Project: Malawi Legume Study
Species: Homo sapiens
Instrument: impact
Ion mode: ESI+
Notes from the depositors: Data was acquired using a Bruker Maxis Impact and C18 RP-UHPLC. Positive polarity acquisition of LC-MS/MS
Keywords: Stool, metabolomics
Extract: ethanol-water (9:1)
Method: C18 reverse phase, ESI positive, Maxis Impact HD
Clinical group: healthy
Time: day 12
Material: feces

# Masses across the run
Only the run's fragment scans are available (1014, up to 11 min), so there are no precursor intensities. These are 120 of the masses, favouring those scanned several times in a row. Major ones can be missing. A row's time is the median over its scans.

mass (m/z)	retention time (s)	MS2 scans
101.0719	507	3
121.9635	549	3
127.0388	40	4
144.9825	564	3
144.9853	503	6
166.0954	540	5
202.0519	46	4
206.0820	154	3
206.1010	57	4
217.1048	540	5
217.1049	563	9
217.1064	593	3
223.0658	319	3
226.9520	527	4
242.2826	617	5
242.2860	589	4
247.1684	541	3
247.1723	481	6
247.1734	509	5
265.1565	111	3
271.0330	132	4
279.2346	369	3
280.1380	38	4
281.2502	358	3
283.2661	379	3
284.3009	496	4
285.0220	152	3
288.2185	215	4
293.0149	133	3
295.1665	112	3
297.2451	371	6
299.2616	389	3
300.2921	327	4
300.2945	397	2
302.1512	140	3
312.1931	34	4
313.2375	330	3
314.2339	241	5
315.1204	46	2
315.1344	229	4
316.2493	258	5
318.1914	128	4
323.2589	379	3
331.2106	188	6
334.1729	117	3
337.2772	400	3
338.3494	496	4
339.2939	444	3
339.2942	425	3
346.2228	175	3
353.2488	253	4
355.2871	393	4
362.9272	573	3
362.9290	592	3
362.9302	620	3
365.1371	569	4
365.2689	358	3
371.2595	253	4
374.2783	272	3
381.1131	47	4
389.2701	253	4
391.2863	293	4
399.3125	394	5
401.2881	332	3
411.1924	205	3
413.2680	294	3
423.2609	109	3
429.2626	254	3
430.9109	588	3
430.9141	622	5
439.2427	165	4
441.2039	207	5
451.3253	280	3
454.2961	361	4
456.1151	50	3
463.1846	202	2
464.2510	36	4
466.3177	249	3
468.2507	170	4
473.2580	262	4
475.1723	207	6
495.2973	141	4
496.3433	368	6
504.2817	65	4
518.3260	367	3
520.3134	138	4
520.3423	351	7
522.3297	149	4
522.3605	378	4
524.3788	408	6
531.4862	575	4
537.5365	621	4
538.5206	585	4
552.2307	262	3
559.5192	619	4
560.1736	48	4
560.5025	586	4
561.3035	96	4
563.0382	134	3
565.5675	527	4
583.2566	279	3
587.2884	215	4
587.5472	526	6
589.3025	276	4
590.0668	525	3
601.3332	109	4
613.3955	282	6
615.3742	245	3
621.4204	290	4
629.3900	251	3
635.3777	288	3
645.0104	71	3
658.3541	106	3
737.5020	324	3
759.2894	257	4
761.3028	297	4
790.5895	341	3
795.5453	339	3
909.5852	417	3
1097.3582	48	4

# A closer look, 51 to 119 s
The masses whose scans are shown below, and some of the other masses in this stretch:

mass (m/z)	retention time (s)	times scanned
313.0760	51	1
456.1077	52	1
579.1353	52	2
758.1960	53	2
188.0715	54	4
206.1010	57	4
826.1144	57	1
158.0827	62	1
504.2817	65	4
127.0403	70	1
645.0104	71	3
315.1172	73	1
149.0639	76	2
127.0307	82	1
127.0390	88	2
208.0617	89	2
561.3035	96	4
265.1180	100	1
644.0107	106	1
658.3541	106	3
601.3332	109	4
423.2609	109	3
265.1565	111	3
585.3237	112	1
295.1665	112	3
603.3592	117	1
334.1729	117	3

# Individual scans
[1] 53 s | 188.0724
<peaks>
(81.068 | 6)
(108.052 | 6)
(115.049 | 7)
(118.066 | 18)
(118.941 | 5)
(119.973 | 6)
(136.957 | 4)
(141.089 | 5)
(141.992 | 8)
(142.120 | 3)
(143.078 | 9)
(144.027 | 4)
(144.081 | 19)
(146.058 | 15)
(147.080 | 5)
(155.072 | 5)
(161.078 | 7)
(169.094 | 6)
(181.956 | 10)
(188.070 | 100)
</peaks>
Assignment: The ion is C11H10NO2+. A better scan would help confirm this.

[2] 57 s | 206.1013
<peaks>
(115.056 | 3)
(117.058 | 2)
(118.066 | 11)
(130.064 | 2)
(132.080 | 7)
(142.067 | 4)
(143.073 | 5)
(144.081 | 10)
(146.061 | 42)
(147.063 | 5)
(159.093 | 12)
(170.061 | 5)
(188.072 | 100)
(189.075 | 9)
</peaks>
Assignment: Small ions: 144.081 C10H10N+, 118.066 C8H8N+. No formula scored well. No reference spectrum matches.

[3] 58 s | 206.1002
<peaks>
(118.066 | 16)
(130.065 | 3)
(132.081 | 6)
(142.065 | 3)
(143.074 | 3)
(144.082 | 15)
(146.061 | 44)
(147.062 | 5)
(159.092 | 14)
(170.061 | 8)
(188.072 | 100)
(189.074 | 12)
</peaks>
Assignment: Small ions: 144.082 C10H10N+, 132.081 C9H10N+, 118.066 C8H8N+. No formula scored well. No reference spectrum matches.

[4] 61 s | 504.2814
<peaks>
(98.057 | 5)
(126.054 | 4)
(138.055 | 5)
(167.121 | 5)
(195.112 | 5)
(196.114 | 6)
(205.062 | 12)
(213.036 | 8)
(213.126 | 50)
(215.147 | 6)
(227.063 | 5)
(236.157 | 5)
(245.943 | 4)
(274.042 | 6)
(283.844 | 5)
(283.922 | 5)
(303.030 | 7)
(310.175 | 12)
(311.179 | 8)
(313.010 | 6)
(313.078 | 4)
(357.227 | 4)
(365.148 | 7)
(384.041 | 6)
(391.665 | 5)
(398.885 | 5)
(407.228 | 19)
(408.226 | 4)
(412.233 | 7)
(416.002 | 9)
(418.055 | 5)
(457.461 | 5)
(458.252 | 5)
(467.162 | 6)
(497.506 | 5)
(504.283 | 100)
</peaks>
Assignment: Best ion formula, uncertain: C25H38N5O6+. A better scan would help confirm this.
Assigned peaks:
126.054: C6H8NO2+
138.055: C7H8NO2+
195.112: C10H15N2O2+
196.114: C14H14N+
205.062: C10H9N2O3+
365.148: C16H21N4O6+
407.228: C20H31N4O5+ loss of C5H7NO
412.233: C22H30N5O3+ loss of C3H8O3
504.283: C25H38N5O6+ precursor
Ranked candidates for C25H37N5O6 [M+H]+:
O=C(O)C1CCCN1C(=O)C1CCCN1C(=O)C1CCCN1C(=O)C1CCCN1C(=O)C1CCCN1, p=0.10
other, p=0.90

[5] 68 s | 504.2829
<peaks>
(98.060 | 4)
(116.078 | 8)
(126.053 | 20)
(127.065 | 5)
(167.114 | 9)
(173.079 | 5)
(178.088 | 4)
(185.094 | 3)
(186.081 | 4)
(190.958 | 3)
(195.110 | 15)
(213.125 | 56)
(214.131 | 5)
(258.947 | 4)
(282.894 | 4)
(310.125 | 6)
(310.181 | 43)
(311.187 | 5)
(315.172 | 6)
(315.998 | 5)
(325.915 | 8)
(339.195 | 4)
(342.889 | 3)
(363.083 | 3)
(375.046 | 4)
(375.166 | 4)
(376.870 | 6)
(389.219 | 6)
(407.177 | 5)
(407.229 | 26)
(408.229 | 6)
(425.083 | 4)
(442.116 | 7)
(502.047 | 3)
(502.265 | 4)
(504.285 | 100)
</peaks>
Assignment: Best ion formula, uncertain: C25H38N5O6+.
Assigned peaks:
98.060: C5H8NO+
167.114: C4H15N4O3+
178.088: C10H12NO2+
213.125: C10H17N2O3+
310.181: C20H24NO2+
315.172: C18H23N2O3+
339.195: C22H27O3+
375.166: C18H23N4O5+
389.219: C20H29N4O4+
407.229: C20H31N4O5+ loss of C5H7NO
408.229: C24H30N3O3+
504.285: C25H38N5O6+ precursor
Ranked candidates for C25H37N5O6 [M+H]+:
O=C(O)C1CCCN1C(=O)C1CCCN1C(=O)C1CCCN1C(=O)C1CCCN1C(=O)C1CCCN1, p=0.15
other, p=0.85

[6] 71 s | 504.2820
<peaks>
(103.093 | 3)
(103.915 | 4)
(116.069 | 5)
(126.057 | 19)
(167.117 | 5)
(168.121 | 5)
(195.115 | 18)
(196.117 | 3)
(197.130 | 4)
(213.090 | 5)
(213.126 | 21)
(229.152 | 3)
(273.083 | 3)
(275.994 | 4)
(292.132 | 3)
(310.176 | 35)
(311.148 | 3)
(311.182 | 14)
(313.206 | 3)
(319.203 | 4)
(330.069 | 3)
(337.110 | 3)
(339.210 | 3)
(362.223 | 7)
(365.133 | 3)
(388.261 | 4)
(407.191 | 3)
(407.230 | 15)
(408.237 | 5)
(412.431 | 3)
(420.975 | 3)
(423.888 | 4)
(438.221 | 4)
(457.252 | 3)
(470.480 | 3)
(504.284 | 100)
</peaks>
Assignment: Best ion formula, uncertain: C25H38N5O6+.
Assigned peaks:
167.117: C9H15N2O+
197.130: C10H17N2O2+
213.090: C14H13O2+
273.083: C9H13N4O6+
310.176: C15H24N3O4+
313.206: C11H29N4O6+
362.223: C23H28N3O+
388.261: C22H34N3O3+
407.191: C19H27N4O6+ loss of C6H11N
407.230: C20H31N4O5+ loss of C5H7NO
504.284: C25H38N5O6+ precursor
Ranked candidates for C25H37N5O6 [M+H]+:
O=C(O)C1CCCN1C(=O)C1CCCN1C(=O)C1CCCN1C(=O)C1CCCN1C(=O)C1CCCN1, p=0.16
NCCCCC(NC(=O)C1CCCN1C(=O)C1CCCN1)C(=O)NC(Cc1ccc(O)cc1)C(=O)O (in silico), p=0.03
other, p=0.81

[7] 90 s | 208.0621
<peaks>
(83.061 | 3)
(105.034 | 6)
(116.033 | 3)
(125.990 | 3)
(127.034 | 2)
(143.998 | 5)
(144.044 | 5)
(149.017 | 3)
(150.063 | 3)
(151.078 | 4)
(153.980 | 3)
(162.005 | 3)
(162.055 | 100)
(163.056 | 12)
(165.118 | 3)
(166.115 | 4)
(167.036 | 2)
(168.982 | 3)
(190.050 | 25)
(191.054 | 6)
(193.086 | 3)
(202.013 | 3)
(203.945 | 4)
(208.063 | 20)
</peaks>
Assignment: Ion C10H10NO4+, likely [M+H]+ of C10H9NO4; structure open. A better scan would help confirm this.
Assigned peaks:
105.034: C7H5O+
144.044: C9H6NO+ loss of CH2O2 + H2O
162.055: C9H8NO2+ loss of CH2O2
190.050: C10H8NO3+ loss of H2O

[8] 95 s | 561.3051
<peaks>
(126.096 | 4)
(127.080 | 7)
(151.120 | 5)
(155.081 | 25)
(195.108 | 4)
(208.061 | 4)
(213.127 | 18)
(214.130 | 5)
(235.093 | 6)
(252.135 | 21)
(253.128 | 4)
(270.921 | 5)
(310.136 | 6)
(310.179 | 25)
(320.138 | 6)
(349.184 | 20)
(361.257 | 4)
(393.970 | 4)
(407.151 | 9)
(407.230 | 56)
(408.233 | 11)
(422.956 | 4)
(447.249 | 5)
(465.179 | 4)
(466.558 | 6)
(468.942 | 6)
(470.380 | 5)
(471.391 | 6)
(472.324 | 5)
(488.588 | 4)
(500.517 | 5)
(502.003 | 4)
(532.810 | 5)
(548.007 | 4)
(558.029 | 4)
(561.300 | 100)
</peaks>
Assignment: Ion C27H41N6O7+, likely [M+H]+ of C27H40N6O7; structure open. Likely class: Polypeptides. A better scan would help confirm this.
Assigned peaks:
151.120: C4H15N4O2+
195.108: C5H15N4O4+
213.127: C15H17O+
252.135: C12H18N3O3+
310.136: C9H20N5O7+
349.184: C12H25N6O6+
561.300: C27H41N6O7+ precursor
Ranked candidates for C27H40N6O7 [M+H]+:
NCC(=O)N1CCCC1C(=O)N1CCCC1C(=O)N1CCCC1C(=O)N1CCCC1C(=O)N1CCCC1C(=O)O, p=0.43
O=C(NCC(=O)N1CCCC1C(=O)N1CCCC1C(=O)N1CCCC1C(=O)N1CCCC1C(=O)O)C1CCCN1 (in silico), p=0.06
other, p=0.51

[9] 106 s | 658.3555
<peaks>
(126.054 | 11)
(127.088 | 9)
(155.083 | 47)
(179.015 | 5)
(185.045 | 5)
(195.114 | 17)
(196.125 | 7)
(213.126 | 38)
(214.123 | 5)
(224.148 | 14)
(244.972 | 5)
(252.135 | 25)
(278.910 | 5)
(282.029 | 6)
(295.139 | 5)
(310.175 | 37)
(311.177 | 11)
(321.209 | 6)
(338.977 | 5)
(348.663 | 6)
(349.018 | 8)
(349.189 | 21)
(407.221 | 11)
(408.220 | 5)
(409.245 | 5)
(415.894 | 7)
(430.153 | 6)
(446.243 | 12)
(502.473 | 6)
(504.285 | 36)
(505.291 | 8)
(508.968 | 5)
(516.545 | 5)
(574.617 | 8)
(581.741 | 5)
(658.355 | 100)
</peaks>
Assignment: Ion C32H48N7O8+, likely [M+H]+ of C32H47N7O8; structure open. A better scan would help confirm this.
Assigned peaks:
127.088: C6H11N2O+
155.083: C7H11N2O2+
195.114: C10H15N2O2+
214.123: C14H16NO+
252.135: C12H18N3O3+
430.153: C22H24NO8+
658.355: C32H48N7O8+ precursor
Ranked candidates for C32H47N7O8 [M+H]+:
NCC(=O)N1CCCC1C(=O)N1CCCC1C(=O)N1CCCC1C(=O)N1CCCC1C(=O)N1CCCC1C(=O)N1CCCC1C(=O)O (in silico), p=0.13
other, p=0.87

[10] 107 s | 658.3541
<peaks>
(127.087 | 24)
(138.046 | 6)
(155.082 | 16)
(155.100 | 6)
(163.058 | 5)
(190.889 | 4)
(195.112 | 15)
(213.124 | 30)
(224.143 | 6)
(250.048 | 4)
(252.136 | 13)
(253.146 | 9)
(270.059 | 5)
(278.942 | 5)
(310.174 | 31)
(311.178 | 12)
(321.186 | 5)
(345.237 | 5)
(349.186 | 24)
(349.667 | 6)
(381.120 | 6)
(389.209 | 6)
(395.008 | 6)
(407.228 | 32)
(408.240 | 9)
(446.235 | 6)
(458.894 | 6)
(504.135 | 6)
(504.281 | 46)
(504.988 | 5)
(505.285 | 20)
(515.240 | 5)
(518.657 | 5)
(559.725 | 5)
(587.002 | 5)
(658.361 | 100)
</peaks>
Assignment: Ion C32H48N7O8+, likely [M+H]+ of C32H47N7O8; structure open. A better scan would help confirm this.
Assigned peaks:
127.087: C6H11N2O+
155.082: C7H11N2O2+
195.112: C10H15N2O2+
213.124: C10H17N2O3+
224.143: C16H18N+
253.146: C15H17N4+
310.174: C10H24N5O6+
345.237: C17H33N2O5+
381.120: C19H17N4O5+
515.240: C27H35N2O8+
658.361: C32H48N7O8+ precursor
Ranked candidates for C32H47N7O8 [M+H]+:
NCC(=O)N1CCCC1C(=O)N1CCCC1C(=O)N1CCCC1C(=O)N1CCCC1C(=O)N1CCCC1C(=O)N1CCCC1C(=O)O (in silico), p=0.13
other, p=0.87

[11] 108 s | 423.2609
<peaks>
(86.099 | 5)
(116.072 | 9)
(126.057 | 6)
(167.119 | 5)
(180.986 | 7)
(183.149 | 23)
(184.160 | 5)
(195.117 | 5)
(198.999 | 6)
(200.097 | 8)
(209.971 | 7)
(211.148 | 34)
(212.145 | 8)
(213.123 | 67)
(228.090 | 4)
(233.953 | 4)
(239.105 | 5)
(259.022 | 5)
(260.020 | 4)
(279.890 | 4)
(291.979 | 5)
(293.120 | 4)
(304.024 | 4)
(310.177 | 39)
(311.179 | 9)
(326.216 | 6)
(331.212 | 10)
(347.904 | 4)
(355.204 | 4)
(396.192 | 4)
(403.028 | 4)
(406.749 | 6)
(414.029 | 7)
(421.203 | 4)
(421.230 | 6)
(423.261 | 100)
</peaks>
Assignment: Ion C21H35N4O5+, likely [M+H]+ of C21H34N4O5; structure open.
Assigned peaks:
116.072: C5H10NO2+
167.119: C9H15N2O+
183.149: C10H19N2O+
195.117: C15H15+
211.148: C16H19+
212.145: C15H18N+
213.123: C10H17N2O3+
310.177: C15H24N3O4+
331.212: C18H27N4O2+ loss of C3H8O3
423.261: C21H35N4O5+ precursor
Ranked candidates for C21H34N4O5 [M+H]+:
CCC(C)C(N)C(=O)N1CCCC1C(=O)N1CCCC1C(=O)N1CCCC1C(=O)O (in silico), p=0.09
CC(C)CC(N)C(=O)N1CCCC1C(=O)N1CCCC1C(=O)N1CCCC1C(=O)O (in silico), p=0.06
other, p=0.85

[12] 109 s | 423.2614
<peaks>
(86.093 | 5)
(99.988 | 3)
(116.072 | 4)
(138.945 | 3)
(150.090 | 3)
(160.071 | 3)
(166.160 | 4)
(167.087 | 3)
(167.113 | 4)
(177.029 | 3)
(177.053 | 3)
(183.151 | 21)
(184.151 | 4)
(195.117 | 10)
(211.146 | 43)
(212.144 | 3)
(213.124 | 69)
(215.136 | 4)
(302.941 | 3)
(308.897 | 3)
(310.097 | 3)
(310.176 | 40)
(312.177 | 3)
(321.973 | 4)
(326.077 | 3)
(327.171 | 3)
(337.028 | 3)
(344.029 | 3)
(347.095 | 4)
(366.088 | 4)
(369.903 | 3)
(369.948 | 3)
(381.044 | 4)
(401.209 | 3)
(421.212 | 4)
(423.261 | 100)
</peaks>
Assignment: Ion C21H35N4O5+, likely [M+H]+ of C21H34N4O5; structure open. A better scan would help confirm this.
Assigned peaks:
166.160: C11H20N+
167.113: C4H15N4O3+
177.029: C8H5N2O3+
195.117: C15H15+
212.144: C15H18N+
213.124: C10H17N2O3+
310.176: C15H24N3O4+
423.261: C21H35N4O5+ precursor
Ranked candidates for C21H34N4O5 [M+H]+:
CC(C)CC(N)C(=O)N1CCCC1C(=O)N1CCCC1C(=O)N1CCCC1C(=O)O (in silico), p=0.09
CCC(C)C(N)C(=O)N1CCCC1C(=O)N1CCCC1C(=O)N1CCCC1C(=O)O (in silico), p=0.08
other, p=0.83

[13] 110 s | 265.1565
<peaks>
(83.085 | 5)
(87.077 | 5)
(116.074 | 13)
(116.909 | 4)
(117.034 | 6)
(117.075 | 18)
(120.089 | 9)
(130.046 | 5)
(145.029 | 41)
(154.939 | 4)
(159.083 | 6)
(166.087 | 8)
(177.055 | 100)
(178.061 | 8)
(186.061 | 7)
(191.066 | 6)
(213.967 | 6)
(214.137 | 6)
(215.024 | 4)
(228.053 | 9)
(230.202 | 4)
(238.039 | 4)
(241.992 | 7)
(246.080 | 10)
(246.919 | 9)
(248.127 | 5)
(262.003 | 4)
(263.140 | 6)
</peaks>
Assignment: [M+H]+ of C14H20N2O3; a weak lead is Feruloylputrescine, COc1cc(C=CC(=O)NCCCCN)ccc1O or something close to it.
Assigned peaks:
83.085: C6H11+
117.034: C8H5O+
145.029: C9H5O2+
166.087: C9H12NO2+ loss of C5H9NO
177.055: C10H9O3+ loss of C4H12N2
248.127: C14H18NO3+ loss of NH3
Ranked candidates for C14H20N2O3 [M+H]+:
Feruloylputrescine, COc1cc(C=CC(=O)NCCCCN)ccc1O, p=0.45
COc1ccc(C=CC(=O)NCCCCN)cc1O, p=0.09
other, p=0.46

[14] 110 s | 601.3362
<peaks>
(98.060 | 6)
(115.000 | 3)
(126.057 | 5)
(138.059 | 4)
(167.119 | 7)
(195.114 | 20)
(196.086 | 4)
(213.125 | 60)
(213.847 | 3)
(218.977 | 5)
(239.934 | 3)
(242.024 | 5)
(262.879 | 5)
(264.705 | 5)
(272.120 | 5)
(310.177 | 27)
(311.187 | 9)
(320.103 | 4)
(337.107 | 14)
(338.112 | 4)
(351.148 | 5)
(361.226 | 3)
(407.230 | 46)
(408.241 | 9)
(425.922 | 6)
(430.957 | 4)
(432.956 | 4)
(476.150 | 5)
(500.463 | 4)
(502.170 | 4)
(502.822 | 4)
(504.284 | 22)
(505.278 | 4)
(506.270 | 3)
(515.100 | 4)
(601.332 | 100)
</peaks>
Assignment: Best ion formula, uncertain: C30H45N6O7+.
Assigned peaks:
98.060: C5H8NO+
167.119: C9H15N2O+
195.114: C10H15N2O2+
196.086: C12H10N3+
213.125: C10H17N2O3+
310.177: C15H24N3O4+
320.103: C18H14N3O3+
337.107: C20H17O5+
351.148: C19H19N4O3+
504.284: C25H38N5O6+ loss of C5H7NO
601.332: C30H45N6O7+ precursor
Ranked candidates for C30H44N6O7 [M+H]+:
O=C(O)C1CCCN1C(=O)C1CCCN1C(=O)C1CCCN1C(=O)C1CCCN1C(=O)C1CCCN1C(=O)C1CCCN1, p=0.14
other, p=0.86

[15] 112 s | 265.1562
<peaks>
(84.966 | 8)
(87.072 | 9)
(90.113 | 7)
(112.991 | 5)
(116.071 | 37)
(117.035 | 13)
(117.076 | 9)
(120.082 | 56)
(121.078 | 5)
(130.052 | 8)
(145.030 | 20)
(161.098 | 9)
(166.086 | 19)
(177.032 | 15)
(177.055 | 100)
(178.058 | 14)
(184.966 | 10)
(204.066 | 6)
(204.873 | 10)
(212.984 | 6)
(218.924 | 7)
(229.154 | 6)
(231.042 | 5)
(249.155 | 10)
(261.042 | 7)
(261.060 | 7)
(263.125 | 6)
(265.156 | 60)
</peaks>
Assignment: [M+H]+ of C14H20N2O3; a weak lead is Feruloylputrescine, COc1cc(C=CC(=O)NCCCCN)ccc1O or something close to it.
Assigned peaks:
116.071: C5H10NO2+
117.035: C8H5O+
120.082: C8H10N+
166.086: C9H12NO2+ loss of C5H9NO
177.055: C10H9O3+ loss of C4H12N2
265.156: C14H21N2O3+ precursor
Ranked candidates for C14H20N2O3 [M+H]+:
Feruloylputrescine, COc1cc(C=CC(=O)NCCCCN)ccc1O, p=0.34
COc1ccc(C=CC(=O)NCCCCN)cc1O, p=0.07
other, p=0.59

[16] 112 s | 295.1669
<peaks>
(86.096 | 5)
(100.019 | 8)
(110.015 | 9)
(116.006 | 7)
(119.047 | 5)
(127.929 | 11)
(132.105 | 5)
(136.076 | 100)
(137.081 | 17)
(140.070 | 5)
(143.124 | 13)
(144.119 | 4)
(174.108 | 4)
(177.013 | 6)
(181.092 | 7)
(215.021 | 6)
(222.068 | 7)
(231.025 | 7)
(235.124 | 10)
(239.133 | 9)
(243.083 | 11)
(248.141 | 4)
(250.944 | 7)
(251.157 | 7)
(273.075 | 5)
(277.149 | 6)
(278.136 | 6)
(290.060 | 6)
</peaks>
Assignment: [M+H]+ of C15H22N2O4; a weak lead is H-Tyr-Ile-OH, CCC(C)C(NC(=O)C(N)Cc1ccc(O)cc1)C(=O)O or something close to it.
Assigned peaks:
86.096: C5H12N+
136.076: C8H10NO+
140.070: C7H10NO2+
Ranked candidates for C15H22N2O4 [M+H]+:
H-Tyr-Ile-OH, CCC(C)C(NC(=O)C(N)Cc1ccc(O)cc1)C(=O)O, p=0.07
H-Tyr-Leu-OH, CC(C)CC(NC(=O)C(N)Cc1ccc(O)cc1)C(=O)O, p=0.03
other, p=0.90

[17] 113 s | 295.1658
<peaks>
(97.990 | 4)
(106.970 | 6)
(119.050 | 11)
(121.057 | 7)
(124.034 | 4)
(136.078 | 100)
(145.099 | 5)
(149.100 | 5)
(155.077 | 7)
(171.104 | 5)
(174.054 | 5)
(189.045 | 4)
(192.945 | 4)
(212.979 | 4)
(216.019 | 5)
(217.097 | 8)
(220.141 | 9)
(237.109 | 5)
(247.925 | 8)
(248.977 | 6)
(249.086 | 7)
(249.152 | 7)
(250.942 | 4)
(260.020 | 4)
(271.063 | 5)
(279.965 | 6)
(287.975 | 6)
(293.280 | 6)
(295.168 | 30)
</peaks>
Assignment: Best ion formula, uncertain: C15H23N2O4+. Some main peaks are unassigned, so the spectrum may be mixed.

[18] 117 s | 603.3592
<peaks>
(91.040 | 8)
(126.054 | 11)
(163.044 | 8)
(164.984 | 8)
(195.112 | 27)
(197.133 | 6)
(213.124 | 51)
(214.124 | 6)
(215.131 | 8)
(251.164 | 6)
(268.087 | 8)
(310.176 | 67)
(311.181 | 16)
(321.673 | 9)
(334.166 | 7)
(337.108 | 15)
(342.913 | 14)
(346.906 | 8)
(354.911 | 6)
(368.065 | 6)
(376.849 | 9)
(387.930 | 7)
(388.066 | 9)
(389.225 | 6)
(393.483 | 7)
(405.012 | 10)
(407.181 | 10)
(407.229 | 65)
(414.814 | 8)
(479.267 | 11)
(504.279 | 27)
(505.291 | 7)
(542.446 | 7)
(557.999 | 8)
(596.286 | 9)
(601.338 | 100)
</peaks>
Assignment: Small ions: 91.040 C3H7O3+. No formula scored well. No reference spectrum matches.

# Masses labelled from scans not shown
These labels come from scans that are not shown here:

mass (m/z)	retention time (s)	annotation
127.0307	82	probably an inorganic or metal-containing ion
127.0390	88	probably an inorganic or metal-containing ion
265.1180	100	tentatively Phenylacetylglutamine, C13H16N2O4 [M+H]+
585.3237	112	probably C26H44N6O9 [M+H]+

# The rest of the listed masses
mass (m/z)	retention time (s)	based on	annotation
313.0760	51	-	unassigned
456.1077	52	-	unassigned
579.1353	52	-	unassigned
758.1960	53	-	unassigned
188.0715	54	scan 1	probably C11H10NO2+
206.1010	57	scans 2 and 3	unassigned
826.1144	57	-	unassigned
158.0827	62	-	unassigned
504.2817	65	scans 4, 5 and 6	tentatively C25H38N5O6+
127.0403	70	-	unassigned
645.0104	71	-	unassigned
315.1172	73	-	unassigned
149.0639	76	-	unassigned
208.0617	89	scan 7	probably C10H9NO4 [M+H]+
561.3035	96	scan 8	probably C27H40N6O7 [M+H]+
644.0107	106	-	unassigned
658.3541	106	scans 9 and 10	probably C32H47N7O8 [M+H]+
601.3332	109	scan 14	tentatively C30H45N6O7+
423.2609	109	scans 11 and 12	probably C21H34N4O5 [M+H]+
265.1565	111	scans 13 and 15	tentatively Feruloylputrescine or an isomer, C14H20N2O3 [M+H]+
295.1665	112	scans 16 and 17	tentatively H-Tyr-Ile-OH or an isomer, C15H22N2O4 [M+H]+
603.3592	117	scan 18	unassigned
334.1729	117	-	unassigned